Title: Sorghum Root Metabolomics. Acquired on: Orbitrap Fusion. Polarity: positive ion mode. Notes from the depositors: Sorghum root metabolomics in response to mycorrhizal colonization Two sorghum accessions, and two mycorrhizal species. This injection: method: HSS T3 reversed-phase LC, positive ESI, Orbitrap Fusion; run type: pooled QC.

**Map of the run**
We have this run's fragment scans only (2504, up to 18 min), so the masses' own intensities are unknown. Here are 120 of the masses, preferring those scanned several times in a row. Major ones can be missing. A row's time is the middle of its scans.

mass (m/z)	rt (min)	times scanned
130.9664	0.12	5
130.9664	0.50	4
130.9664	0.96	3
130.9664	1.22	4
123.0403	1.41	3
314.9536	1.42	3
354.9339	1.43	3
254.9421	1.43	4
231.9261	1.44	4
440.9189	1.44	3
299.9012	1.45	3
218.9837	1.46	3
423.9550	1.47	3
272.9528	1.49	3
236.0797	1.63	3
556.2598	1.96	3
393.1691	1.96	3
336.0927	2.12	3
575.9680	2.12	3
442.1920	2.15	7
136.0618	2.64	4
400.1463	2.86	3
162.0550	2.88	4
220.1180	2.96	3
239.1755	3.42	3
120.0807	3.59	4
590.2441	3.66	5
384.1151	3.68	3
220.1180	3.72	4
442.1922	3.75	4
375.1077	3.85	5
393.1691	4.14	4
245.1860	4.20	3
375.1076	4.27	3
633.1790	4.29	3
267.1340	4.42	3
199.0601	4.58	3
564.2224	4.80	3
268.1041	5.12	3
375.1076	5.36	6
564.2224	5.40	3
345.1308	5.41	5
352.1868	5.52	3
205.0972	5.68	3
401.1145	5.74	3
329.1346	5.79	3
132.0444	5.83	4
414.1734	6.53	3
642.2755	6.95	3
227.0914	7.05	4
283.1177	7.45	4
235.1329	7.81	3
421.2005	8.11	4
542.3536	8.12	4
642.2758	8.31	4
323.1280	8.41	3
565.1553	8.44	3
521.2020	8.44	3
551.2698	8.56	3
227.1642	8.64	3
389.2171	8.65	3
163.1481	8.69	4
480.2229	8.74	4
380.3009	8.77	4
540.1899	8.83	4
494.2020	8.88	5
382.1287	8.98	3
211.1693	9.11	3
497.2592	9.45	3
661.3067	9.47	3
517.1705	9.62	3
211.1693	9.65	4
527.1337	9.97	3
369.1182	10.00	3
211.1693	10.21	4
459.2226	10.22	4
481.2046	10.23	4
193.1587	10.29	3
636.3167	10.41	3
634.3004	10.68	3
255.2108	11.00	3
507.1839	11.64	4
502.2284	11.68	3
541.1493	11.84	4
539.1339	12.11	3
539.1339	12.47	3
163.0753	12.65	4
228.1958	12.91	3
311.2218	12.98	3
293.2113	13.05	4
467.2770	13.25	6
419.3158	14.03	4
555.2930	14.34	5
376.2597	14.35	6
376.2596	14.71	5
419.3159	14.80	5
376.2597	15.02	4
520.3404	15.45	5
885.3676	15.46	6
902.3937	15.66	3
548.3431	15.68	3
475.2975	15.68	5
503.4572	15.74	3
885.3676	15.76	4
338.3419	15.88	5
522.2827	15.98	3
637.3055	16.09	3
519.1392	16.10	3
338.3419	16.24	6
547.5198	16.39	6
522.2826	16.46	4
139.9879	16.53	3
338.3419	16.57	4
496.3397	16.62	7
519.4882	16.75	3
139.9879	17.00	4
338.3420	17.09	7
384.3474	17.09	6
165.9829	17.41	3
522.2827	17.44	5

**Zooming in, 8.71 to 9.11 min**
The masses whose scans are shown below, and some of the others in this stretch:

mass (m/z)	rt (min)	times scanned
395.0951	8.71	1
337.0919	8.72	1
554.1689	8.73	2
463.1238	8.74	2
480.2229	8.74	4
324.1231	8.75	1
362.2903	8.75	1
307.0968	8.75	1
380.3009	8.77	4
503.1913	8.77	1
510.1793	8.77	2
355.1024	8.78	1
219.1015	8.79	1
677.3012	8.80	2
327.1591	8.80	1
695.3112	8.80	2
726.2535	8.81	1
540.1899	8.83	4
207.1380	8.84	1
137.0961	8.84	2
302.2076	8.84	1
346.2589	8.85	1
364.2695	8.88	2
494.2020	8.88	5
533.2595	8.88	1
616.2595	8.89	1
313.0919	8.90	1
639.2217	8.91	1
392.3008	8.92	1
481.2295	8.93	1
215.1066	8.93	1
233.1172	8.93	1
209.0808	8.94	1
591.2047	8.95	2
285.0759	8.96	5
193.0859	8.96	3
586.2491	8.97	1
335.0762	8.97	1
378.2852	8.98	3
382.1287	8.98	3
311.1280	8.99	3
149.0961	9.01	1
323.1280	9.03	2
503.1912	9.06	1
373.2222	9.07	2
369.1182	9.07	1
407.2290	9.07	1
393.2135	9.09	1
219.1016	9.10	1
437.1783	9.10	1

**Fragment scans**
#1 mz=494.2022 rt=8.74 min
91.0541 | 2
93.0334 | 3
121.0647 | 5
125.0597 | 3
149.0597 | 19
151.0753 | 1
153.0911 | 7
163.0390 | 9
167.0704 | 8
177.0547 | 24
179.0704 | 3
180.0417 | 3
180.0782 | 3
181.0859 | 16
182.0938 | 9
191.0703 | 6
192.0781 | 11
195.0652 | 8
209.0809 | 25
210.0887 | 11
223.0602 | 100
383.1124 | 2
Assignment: C24H32NO10+; most likely C24H28O10 as [M+NH4]+. No structure assigned. Confidence 0.99.
Chance of each structure for C24H28O10 [M+NH4]+: COc1cc(C(=O)C(COC(C)=O)Oc2c(OC)cc(C)cc2OC)cc(OC)c1OC(C)=O: 0.08 | COc1cc(C(OC(C)=O)C(C)Oc2c(OC)cc(C=CC(=O)O)cc2OC)cc(OC)c1O (in silico): 0.04 | other: 0.88
Assigned peaks: 121.0647 = C8H9O+ | 149.0597 = C9H9O2+ | 153.0911 = C9H13O2+ | 163.0390 = C9H7O3+ | 167.0704 = C9H11O3+ | 177.0547 = C10H9O3+ | 181.0859 = C10H13O3+ | 191.0703 = C11H11O3+ | 192.0781 = C11H12O3+• | 195.0652 = C10H11O4+ | 209.0809 = C11H13O4+ | 210.0887 = C11H14O4+• | 223.0602 = C11H11O5+

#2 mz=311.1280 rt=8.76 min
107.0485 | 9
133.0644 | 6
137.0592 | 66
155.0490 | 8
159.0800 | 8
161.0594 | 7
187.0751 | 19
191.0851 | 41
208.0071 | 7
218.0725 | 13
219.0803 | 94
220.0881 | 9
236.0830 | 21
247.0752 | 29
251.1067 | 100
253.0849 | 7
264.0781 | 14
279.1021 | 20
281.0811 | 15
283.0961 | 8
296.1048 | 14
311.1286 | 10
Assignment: The ion is C19H19O4+. Confidence 1.00.
Assigned peaks: 107.0485 = C7H7O+ | 133.0644 = C9H9O+ | 137.0592 = C8H9O2+ | 155.0490 = C11H7O+ | 159.0800 = C11H11O+ | 161.0594 = C10H9O2+ | 187.0751 = C12H11O2+ | 191.0851 = C15H11+ | 218.0725 = C16H10O+• | 219.0803 = C16H11O+ (C3H8O3 lost) | 236.0830 = C16H12O2+• | 247.0752 = C17H11O2+ | 251.1067 = C17H15O2+ (C2H4O2 lost) | 253.0849 = C16H13O3+ (C3H6O lost) | 264.0781 = C17H12O3+• | 283.0961 = C17H15O4+ (C2H4 lost) | 311.1286 = precursor

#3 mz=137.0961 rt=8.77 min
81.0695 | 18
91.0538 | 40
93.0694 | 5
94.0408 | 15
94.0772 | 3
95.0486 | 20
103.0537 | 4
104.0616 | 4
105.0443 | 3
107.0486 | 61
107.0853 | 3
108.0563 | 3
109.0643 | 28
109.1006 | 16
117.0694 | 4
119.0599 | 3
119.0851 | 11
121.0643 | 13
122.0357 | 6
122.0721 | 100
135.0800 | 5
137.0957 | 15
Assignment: The ion is C9H13O+. Possibly formed in the source. Confidence 1.00.
Assigned peaks: 81.0695 = C6H9+ (C3H4O lost) | 91.0538 = C7H7+ (C2H6O lost) | 93.0694 = C7H9+ (C2H4O lost) | 94.0408 = C6H6O+• | 95.0486 = C6H7O+ (C3H6 lost) | 103.0537 = C8H7+ | 107.0486 = C7H7O+ (C2H6 lost) | 109.0643 = C7H9O+ (C2H4 lost) | 109.1006 = C8H13+ (CO lost) | 119.0851 = C9H11+ (H2O lost) | 121.0643 = C8H9O+ (CH4 lost) | 122.0721 = C8H10O+• | 137.0957 = precursor

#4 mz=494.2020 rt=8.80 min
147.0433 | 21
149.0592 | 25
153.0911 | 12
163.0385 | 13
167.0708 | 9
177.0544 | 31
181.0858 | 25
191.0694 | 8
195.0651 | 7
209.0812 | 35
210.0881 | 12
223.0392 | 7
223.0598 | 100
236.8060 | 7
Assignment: C24H32NO10+; most likely C24H28O10 as [M+NH4]+. No structure assigned. Confidence 0.97.
Chance of each structure for C24H28O10 [M+NH4]+: COc1cc(C(=O)C(COC(C)=O)Oc2c(OC)cc(C)cc2OC)cc(OC)c1OC(C)=O: 0.08 | COc1cc(C(OC(C)=O)C(C)Oc2c(OC)cc(C=CC(=O)O)cc2OC)cc(OC)c1O (in silico): 0.04 | other: 0.88
Assigned peaks: 147.0433 = C9H7O2+ | 149.0592 = C9H9O2+ | 153.0911 = C9H13O2+ | 163.0385 = C9H7O3+ | 177.0544 = C10H9O3+ | 181.0858 = C10H13O3+ | 191.0694 = C11H11O3+ | 195.0651 = C10H11O4+ | 210.0881 = C11H14O4+• | 223.0598 = C11H11O5+

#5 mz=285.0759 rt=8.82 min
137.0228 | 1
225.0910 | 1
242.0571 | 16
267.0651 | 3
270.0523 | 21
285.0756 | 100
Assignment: The ion is C16H13O5+. Possibly formed in the source. Confidence 1.00.
Assigned peaks: 137.0228 = C7H5O3+ | 242.0571 = C14H10O4+• | 267.0651 = C16H11O4+ (H2O lost) | 270.0523 = C15H10O5+• | 285.0756 = precursor

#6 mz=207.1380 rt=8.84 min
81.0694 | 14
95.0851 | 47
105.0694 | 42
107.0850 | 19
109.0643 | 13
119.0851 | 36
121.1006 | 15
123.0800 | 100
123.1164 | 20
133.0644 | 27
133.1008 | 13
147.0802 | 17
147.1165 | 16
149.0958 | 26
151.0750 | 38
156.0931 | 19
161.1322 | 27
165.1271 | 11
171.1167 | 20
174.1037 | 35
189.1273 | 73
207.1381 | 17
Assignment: The ion is C13H19O2+. Confidence 1.00.
Assigned peaks: 81.0694 = C6H9+ | 95.0851 = C7H11+ | 105.0694 = C8H9+ | 107.0850 = C8H11+ | 109.0643 = C7H9O+ (C6H10O lost) | 119.0851 = C9H11+ (C4H8O2 lost) | 121.1006 = C9H13+ (C4H6O2 lost) | 123.0800 = C8H11O+ (C5H8O lost) | 123.1164 = C9H15+ (C4H4O2 lost) | 133.0644 = C9H9O+ (C4H10O lost) | 133.1008 = C10H13+ (C3H6O2 lost) | 147.0802 = C10H11O+ (C3H8O lost) | 147.1165 = C11H15+ (C2H4O2 lost) | 149.0958 = C10H13O+ (C3H6O lost) | 151.0750 = C9H11O2+ (C4H8 lost) | 156.0931 = C12H12+• | 161.1322 = C12H17+ (CH2O2 lost) | 165.1271 = C11H17O+ (C2H2O lost) | 171.1167 = C13H15+ (2 H2O lost) | 174.1037 = C12H14O+• | 189.1273 = C13H17O+ (H2O lost) | 207.1381 = precursor

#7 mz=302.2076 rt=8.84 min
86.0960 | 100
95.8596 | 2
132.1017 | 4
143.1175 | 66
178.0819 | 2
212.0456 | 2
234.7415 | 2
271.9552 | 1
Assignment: C14H28N3O4+; most likely C14H27N3O4 as [M+H]+. No structure assigned. Confidence 0.96.
Chance of each structure for C14H27N3O4 [M+H]+: Gly-Ile-Ile, CCC(C)C(NC(=O)C(NC(=O)CN)C(C)CC)C(=O)O: 0.17 | Gly-Leu-Ile, CCC(C)C(NC(=O)C(CC(C)C)NC(=O)CN)C(=O)O: 0.05 | Gly-Ile-Leu, CCC(C)C(NC(=O)CN)C(=O)NC(CC(C)C)C(=O)O: 0.04 | other: 0.74
Assigned peaks: 86.0960 = C5H12N+ | 143.1175 = C7H15N2O+

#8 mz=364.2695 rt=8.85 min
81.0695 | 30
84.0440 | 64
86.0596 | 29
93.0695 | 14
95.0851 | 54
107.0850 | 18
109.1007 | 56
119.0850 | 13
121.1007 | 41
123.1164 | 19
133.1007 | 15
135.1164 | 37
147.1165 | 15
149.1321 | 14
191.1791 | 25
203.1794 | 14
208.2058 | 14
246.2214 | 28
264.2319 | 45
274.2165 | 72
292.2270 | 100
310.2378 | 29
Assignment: C18H38NO6+; most likely C18H37NO6 as [M+H]+. No structure assigned. Confidence 0.98.
Chance of each structure for C18H37NO6 [M+H]+: OCCCC(O)CCCCCCCCC(O)C1NC(CO)C(O)C1O: 0.23 | OCCCCC(O)CCCCCCCC(O)C1NC(CO)C(O)C1O (in silico): 0.06 | OCCCC(O)C(O)CCCCCCCCC1NC(CO)C(O)C1O: 0.04 | other: 0.67
Assigned peaks: 81.0695 = C6H9+ | 84.0440 = C4H6NO+ | 86.0596 = C4H8NO+ | 93.0695 = C7H9+ | 95.0851 = C7H11+ | 107.0850 = C8H11+ | 109.1007 = C8H13+ | 119.0850 = C9H11+ | 121.1007 = C9H13+ | 123.1164 = C9H15+ | 133.1007 = C10H13+ | 135.1164 = C10H15+ | 147.1165 = C11H15+ | 149.1321 = C11H17+ | 191.1791 = C14H23+ | 203.1794 = C15H23+ | 246.2214 = C17H28N+ | 264.2319 = C17H30NO+ | 274.2165 = C18H28NO+ | 292.2270 = C18H30NO2+

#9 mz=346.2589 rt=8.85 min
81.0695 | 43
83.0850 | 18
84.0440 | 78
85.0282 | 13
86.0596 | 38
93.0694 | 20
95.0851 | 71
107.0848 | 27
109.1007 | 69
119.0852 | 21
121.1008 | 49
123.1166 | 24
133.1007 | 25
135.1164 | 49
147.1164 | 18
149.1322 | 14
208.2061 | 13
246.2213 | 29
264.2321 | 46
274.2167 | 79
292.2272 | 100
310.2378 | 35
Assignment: Appears at about the same time as scan 8, and together they fit one molecule, C18H37NO6, as [M+H]+ there and [M+H-H2O]+ here. So this ion is probably C18H36NO5+.
Assigned peaks: 81.0695 = C6H9+ | 83.0850 = C6H11+ | 84.0440 = C4H6NO+ | 85.0282 = C4H5O2+ | 86.0596 = C4H8NO+ | 93.0694 = C7H9+ | 95.0851 = C7H11+ | 107.0848 = C8H11+ | 109.1007 = C8H13+ | 119.0852 = C9H11+ | 121.1008 = C9H13+ | 123.1166 = C9H15+ | 133.1007 = C10H13+ | 135.1164 = C10H15+ | 147.1164 = C11H15+ | 149.1322 = C11H17+ | 208.2061 = C14H26N+ | 246.2213 = C17H28N+ | 264.2321 = C17H30NO+

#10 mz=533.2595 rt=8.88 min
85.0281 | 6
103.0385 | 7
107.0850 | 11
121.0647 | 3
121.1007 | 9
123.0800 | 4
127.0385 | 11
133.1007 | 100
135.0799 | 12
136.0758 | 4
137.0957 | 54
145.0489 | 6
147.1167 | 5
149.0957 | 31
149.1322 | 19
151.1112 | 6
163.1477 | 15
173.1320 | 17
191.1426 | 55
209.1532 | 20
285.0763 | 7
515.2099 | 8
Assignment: [M+H]+ of C25H40O12; a weak lead is CC1=CC(=O)CC(C)(C)C1C=CC(C)OC1OC(CO)C(O)C(O)C1OC1OC(CO)C(O)C(O)C1O or something close to it. Confidence 0.51.
Chance of each structure for C25H40O12 [M+H]+: CC1=CC(=O)CC(C)(C)C1C=CC(C)OC1OC(CO)C(O)C(O)C1OC1OC(CO)C(O)C(O)C1O: 0.12 | CC1=CC(=O)CC(C)(C)C1C=CC(C)OC1OC(COC2OC(CO)C(O)C(O)C2O)C(O)C(O)C1O: 0.11 | other: 0.77
Assigned peaks: 85.0281 = C4H5O2+ | 103.0385 = C4H7O3+ | 107.0850 = C8H11+ | 121.1007 = C9H13+ | 127.0385 = C6H7O3+ | 133.1007 = C10H13+ | 135.0799 = C9H11O+ | 137.0957 = C9H13O+ | 145.0489 = C6H9O4+ | 147.1167 = C11H15+ | 149.0957 = C10H13O+ | 149.1322 = C11H17+ | 151.1112 = C10H15O+ | 163.1477 = C12H19+ | 173.1320 = C13H17+ | 191.1426 = C13H19O+ | 209.1532 = C13H21O2+

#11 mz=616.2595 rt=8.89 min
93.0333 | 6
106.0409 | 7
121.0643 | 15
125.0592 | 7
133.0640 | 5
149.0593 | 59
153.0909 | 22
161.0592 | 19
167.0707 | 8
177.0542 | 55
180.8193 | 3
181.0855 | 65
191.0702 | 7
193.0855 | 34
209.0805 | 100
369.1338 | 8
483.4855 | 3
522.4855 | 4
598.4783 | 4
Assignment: [M+NH4]+ of C28H38O14; a weak lead is COc1cc(C=CCO)cc(OC)c1OC(CO)C(O)c1cc(OC)c(OC2OC(CO)C(O)C(O)C2O)c(OC)c1 or something close to it. Confidence 0.52. Likely class: Lignan glycosides.
Chance of each structure for C28H38O14 [M+NH4]+: COc1cc(C=CCO)cc(OC)c1OC(CO)C(O)c1cc(OC)c(OC2OC(CO)C(O)C(O)C2O)c(OC)c1: 0.11 | COc1cc(C(O)C(COC2OC(CO)C(O)C(O)C2O)Oc2c(OC)cc(C=CCO)cc2OC)cc(OC)c1O: 0.09 | COc1cc(C(O)C(CO)Oc2c(OC)cc(C=CCOC3OC(CO)C(O)C(O)C3O)cc2OC)cc(OC)c1O: 0.04 | COc1cc(C(O)C(COC2C(O)OC(CO)C(O)C2O)Oc2c(OC)cc(C=CCO)cc2OC)cc(OC)c1O: 0.03 | other: 0.73
Assigned peaks: 93.0333 = C6H5O+ | 121.0643 = C8H9O+ | 125.0592 = C7H9O2+ | 133.0640 = C9H9O+ | 149.0593 = C9H9O2+ | 153.0909 = C9H13O2+ | 161.0592 = C10H9O2+ | 177.0542 = C10H9O3+ | 181.0855 = C10H13O3+ | 191.0702 = C11H11O3+ | 193.0855 = C11H13O3+ | 209.0805 = C11H13O4+

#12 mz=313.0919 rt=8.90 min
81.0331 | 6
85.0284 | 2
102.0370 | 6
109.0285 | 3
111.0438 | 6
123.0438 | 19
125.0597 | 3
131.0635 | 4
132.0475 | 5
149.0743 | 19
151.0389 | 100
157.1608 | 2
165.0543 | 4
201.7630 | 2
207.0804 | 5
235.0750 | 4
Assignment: Ion formula probably C14H17O8+. Confidence 0.76.
Assigned peaks: 81.0331 = C5H5O+ | 111.0438 = C6H7O2+ | 123.0438 = C7H7O2+ | 151.0389 = C8H7O3+

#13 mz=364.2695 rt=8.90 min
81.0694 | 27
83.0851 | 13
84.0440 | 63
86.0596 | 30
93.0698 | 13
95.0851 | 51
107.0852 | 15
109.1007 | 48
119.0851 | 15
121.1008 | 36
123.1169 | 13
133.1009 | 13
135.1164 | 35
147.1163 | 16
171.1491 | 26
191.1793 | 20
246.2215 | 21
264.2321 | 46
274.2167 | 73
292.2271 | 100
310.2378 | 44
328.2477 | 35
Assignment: C18H38NO6+; most likely C18H37NO6 as [M+H]+. No structure assigned. Confidence 0.97.
Chance of each structure for C18H37NO6 [M+H]+: OCCCC(O)CCCCCCCCC(O)C1NC(CO)C(O)C1O: 0.23 | OCCCCC(O)CCCCCCCC(O)C1NC(CO)C(O)C1O (in silico): 0.06 | OCCCC(O)C(O)CCCCCCCCC1NC(CO)C(O)C1O: 0.04 | other: 0.67
Assigned peaks: 81.0694 = C6H9+ | 83.0851 = C6H11+ | 84.0440 = C4H6NO+ | 86.0596 = C4H8NO+ | 93.0698 = C7H9+ | 95.0851 = C7H11+ | 107.0852 = C8H11+ | 109.1007 = C8H13+ | 119.0851 = C9H11+ | 121.1008 = C9H13+ | 123.1169 = C9H15+ | 133.1009 = C10H13+ | 135.1164 = C10H15+ | 147.1163 = C11H15+ | 191.1793 = C14H23+ | 246.2215 = C17H28N+ | 264.2321 = C17H30NO+ | 292.2271 = C18H30NO2+ | 328.2477 = C18H34NO4+ (2 H2O lost)

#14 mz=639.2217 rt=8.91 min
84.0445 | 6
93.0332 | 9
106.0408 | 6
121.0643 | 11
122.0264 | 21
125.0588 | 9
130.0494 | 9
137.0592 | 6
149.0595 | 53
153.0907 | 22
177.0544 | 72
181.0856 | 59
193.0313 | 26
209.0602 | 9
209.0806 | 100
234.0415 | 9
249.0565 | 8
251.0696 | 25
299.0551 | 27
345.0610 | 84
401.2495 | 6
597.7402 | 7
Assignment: Ion formula probably C29H39N2O12S+. Confidence 0.51.
Assigned peaks: 84.0445 = C4H6NO+ | 93.0332 = C6H5O+ | 121.0643 = C8H9O+ | 122.0264 = C3H8NO2S+ | 125.0588 = C7H9O2+ | 130.0494 = C5H8NO3+ | 137.0592 = C8H9O2+ | 149.0595 = C9H9O2+ | 153.0907 = C9H13O2+ | 177.0544 = C10H9O3+ | 181.0856 = C10H13O3+ | 193.0313 = C10H9O2S+ | 209.0806 = C11H13O4+ | 401.2495 = C25H37O2S+

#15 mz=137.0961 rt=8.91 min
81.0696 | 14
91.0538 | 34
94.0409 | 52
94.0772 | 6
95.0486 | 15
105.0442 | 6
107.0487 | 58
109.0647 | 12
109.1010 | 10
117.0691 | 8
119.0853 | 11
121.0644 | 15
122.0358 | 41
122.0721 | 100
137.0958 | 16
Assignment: The ion is C9H13O+. Possibly formed in the source. Confidence 1.00.
Assigned peaks: 81.0696 = C6H9+ (C3H4O lost) | 91.0538 = C7H7+ (C2H6O lost) | 94.0409 = C6H6O+• | 95.0486 = C6H7O+ (C3H6 lost) | 107.0487 = C7H7O+ (C2H6 lost) | 109.0647 = C7H9O+ (C2H4 lost) | 109.1010 = C8H13+ (CO lost) | 119.0853 = C9H11+ (H2O lost) | 121.0644 = C8H9O+ (CH4 lost) | 122.0721 = C8H10O+• | 137.0958 = precursor

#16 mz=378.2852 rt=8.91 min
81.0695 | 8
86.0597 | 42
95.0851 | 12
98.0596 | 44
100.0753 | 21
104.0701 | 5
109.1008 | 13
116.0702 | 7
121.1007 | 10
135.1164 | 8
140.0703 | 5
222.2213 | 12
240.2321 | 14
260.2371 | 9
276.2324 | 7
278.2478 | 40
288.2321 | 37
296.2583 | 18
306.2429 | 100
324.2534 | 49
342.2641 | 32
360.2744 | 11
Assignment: C19H40NO6+; most likely C19H39NO6 as [M+H]+. No structure assigned. Confidence 0.97.
Chance of each structure for C19H39NO6 [M+H]+: OCCCCC(O)CCCCCCCCC(O)C1NC(CO)C(O)C1O (in silico): 0.06 | OCCCC(O)CCCCCCCCCC(O)C1NC(CO)C(O)C1O (in silico): 0.04 | other: 0.90
Assigned peaks: 81.0695 = C6H9+ | 86.0597 = C4H8NO+ | 95.0851 = C7H11+ | 98.0596 = C5H8NO+ | 100.0753 = C5H10NO+ | 104.0701 = C4H10NO2+ | 109.1008 = C8H13+ | 116.0702 = C5H10NO2+ | 121.1007 = C9H13+ | 135.1164 = C10H15+ | 140.0703 = C7H10NO2+ | 240.2321 = C15H30NO+ | 260.2371 = C18H30N+ | 278.2478 = C18H32NO+ | 288.2321 = C19H30NO+ | 296.2583 = C18H34NO2+

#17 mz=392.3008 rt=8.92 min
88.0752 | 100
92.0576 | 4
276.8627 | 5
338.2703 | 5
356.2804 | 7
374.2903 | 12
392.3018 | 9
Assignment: C20H42NO6+; most likely C20H41NO6 as [M+H]+. No structure assigned. Confidence 0.90.
Assigned peaks: 88.0752 = C4H10NO+ | 392.3018 = precursor

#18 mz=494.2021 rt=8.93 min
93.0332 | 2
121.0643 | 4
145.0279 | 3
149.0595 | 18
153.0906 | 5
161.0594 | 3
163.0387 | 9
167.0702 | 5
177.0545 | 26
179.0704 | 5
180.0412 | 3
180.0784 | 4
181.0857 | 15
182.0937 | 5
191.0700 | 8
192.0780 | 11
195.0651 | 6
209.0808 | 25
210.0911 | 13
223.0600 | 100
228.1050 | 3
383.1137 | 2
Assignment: C24H32NO10+; most likely C24H28O10 as [M+NH4]+. No structure assigned. Confidence 0.98.
Chance of each structure for C24H28O10 [M+NH4]+: COc1cc(C(=O)C(COC(C)=O)Oc2c(OC)cc(C)cc2OC)cc(OC)c1OC(C)=O: 0.08 | COc1cc(C(OC(C)=O)C(C)Oc2c(OC)cc(C=CC(=O)O)cc2OC)cc(OC)c1O (in silico): 0.04 | other: 0.88
Assigned peaks: 149.0595 = C9H9O2+ | 153.0906 = C9H13O2+ | 163.0387 = C9H7O3+ | 167.0702 = C9H11O3+ | 177.0545 = C10H9O3+ | 179.0704 = C10H11O3+ | 181.0857 = C10H13O3+ | 191.0700 = C11H11O3+ | 192.0780 = C11H12O3+• | 195.0651 = C10H11O4+ | 209.0808 = C11H13O4+ | 210.0911 = C14H12NO+ | 223.0600 = C11H11O5+

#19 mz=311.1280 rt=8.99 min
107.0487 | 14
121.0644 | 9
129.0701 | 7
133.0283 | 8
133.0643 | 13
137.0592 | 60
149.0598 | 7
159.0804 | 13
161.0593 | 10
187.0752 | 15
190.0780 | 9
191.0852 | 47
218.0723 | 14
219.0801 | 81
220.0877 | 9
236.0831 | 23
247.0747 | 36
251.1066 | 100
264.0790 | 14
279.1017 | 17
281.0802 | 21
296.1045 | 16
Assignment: The ion is C19H19O4+. Confidence 1.00.
Assigned peaks: 107.0487 = C7H7O+ | 121.0644 = C8H9O+ | 129.0701 = C10H9+ | 133.0283 = C8H5O2+ | 133.0643 = C9H9O+ | 137.0592 = C8H9O2+ | 149.0598 = C9H9O2+ | 159.0804 = C11H11O+ | 161.0593 = C10H9O2+ | 187.0752 = C12H11O2+ | 191.0852 = C15H11+ | 218.0723 = C16H10O+• | 219.0801 = C16H11O+ (C3H8O3 lost) | 236.0831 = C16H12O2+• | 247.0747 = C17H11O2+ | 251.1066 = C17H15O2+ (C2H4O2 lost) | 281.0802 = C17H13O4+ (C2H6 lost)

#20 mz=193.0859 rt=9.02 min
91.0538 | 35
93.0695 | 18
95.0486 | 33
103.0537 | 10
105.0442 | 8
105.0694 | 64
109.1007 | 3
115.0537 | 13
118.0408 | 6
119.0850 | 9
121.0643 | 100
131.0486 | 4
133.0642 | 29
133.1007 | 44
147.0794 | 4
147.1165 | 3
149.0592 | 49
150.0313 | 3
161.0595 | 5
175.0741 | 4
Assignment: The ion is C11H13O3+. Confidence 1.00.
Assigned peaks: 91.0538 = C7H7+ | 93.0695 = C7H9+ | 95.0486 = C6H7O+ (C5H6O2 lost) | 103.0537 = C8H7+ (C3H6O3 lost) | 105.0694 = C8H9+ (C3H4O3 lost) | 115.0537 = C9H7+ (C2H6O3 lost) | 119.0850 = C9H11+ (C2H2O3 lost) | 121.0643 = C8H9O+ (C3H4O2 lost) | 133.0642 = C9H9O+ (C2H4O2 lost) | 149.0592 = C9H9O2+ (C2H4O lost) | 161.0595 = C10H9O2+ (CH4O lost) | 175.0741 = C11H11O2+ (H2O lost)

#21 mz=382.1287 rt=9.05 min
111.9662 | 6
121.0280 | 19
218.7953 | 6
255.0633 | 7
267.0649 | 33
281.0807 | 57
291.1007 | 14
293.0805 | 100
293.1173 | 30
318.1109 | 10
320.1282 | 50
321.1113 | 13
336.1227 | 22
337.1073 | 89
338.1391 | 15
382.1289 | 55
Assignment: The ion is C21H20NO6+. Confidence 0.99.
Assigned peaks: 121.0280 = C7H5O2+ | 267.0649 = C16H11O4+ | 281.0807 = C17H13O4+ | 291.1007 = C19H15O3+ (C2H5NO3 lost) | 293.0805 = C18H13O4+ (C3H7NO2 lost) | 318.1109 = C20H16NO3+ (CH2O2 + H2O lost) | 321.1113 = C20H17O4+ (CH3NO2 lost) | 336.1227 = C20H18NO4+ (CH2O2 lost) | 382.1289 = precursor

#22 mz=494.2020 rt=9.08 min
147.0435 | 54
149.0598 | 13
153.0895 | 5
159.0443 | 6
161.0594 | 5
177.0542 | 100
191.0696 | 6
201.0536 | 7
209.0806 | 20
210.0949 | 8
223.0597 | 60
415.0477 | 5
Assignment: C24H32NO10+; most likely C24H28O10 as [M+NH4]+. No structure assigned. Confidence 0.98.
Assigned peaks: 147.0435 = C9H7O2+ | 149.0598 = C9H9O2+ | 153.0895 = C9H13O2+ | 159.0443 = C10H7O2+ | 161.0594 = C10H9O2+ | 177.0542 = C10H9O3+ | 191.0696 = C11H11O3+ | 201.0536 = C12H9O3+ | 209.0806 = C11H13O4+ | 223.0597 = C11H11O5+

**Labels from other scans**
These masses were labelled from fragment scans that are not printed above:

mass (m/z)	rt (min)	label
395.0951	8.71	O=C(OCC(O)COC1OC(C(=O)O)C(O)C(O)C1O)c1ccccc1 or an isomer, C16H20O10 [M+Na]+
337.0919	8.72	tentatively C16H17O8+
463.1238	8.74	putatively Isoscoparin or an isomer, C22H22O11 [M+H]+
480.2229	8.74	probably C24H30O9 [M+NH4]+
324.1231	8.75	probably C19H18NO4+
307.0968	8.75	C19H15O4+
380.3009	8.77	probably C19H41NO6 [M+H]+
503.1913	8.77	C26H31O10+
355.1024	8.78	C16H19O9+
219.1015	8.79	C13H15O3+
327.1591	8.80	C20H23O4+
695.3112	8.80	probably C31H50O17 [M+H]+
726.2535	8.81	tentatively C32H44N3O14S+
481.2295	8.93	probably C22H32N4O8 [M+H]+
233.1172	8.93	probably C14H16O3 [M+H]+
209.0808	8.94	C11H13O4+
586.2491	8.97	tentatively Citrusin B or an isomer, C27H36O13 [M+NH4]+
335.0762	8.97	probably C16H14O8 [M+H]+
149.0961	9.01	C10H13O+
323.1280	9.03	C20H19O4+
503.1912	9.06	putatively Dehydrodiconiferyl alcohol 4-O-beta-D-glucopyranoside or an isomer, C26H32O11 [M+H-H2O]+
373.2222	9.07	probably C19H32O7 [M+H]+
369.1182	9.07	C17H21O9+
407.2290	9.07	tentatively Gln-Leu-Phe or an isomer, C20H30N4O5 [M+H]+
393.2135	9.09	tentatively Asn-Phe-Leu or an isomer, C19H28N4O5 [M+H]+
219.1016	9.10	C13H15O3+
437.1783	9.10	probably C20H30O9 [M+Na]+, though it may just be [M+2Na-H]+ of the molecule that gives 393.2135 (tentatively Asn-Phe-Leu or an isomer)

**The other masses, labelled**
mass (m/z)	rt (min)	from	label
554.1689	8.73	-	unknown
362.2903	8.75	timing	probably [M+H-H2O]+ of the molecule that gives 380.3009 (C19H41NO6)
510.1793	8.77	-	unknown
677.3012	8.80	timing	probably [M+H-H2O]+ of the molecule that gives 695.3112 (C31H50O17)
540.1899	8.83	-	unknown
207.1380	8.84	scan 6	C13H19O2+
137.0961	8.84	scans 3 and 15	C9H13O+
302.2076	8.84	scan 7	probably C14H27N3O4 [M+H]+
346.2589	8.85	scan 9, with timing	probably [M+H-H2O]+ of the molecule that gives 364.2695 (C18H37NO6)
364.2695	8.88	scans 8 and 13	probably C18H37NO6 [M+H]+
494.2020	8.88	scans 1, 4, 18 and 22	probably C24H28O10 [M+NH4]+
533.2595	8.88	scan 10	tentatively CC1=CC(=O)CC(C)(C)C1C=CC(C)OC1OC(CO)C(O)C(O)C1OC1OC(CO)C(O)C(O)C1O or an isomer, C25H40O12 [M+H]+
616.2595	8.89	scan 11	tentatively COc1cc(C=CCO)cc(OC)c1OC(CO)C(O)c1cc(OC)c(OC2OC(CO)C(O)C(O)C2O)c(OC)c1 or an isomer, C28H38O14 [M+NH4]+
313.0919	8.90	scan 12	tentatively C14H17O8+
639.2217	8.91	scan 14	tentatively C29H39N2O12S+
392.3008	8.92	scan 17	probably C20H41NO6 [M+H]+
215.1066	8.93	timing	probably [M+H-H2O]+ of the molecule that gives 233.1172 (C14H16O3)
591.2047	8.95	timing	probably [M+Na]+ of the molecule that gives 586.2491 (tentatively Citrusin B or an isomer)
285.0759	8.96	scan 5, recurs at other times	C16H13O5+ (perhaps background, or a peak's tail)
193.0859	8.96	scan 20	C11H13O3+
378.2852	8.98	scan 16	probably C19H39NO6 [M+H]+
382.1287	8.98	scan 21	C21H20NO6+
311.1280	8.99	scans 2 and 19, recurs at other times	C19H19O4+ (perhaps background, or a peak's tail)

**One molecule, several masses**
- At 8.77 min, 2 masses probably come from one molecule, C19H41NO6: 380.3009 [M+H]+ and 362.2903 [M+H-H2O]+.
- At 8.80 min, 2 masses probably come from one molecule, C31H50O17: 695.3112 [M+H]+ and 677.3012 [M+H-H2O]+.
- At 8.88 min, 2 masses probably come from one molecule, C18H37NO6: 364.2695 [M+H]+ and 346.2589 [M+H-H2O]+.
- At 8.93 min, 2 masses probably come from one molecule, C14H16O3: 233.1172 [M+H]+ and 215.1066 [M+H-H2O]+.
- At 8.97 min, 2 masses probably come from one molecule, tentatively Citrusin B or an isomer (C27H36O13): 586.2491 [M+NH4]+ and 591.2047 [M+Na]+.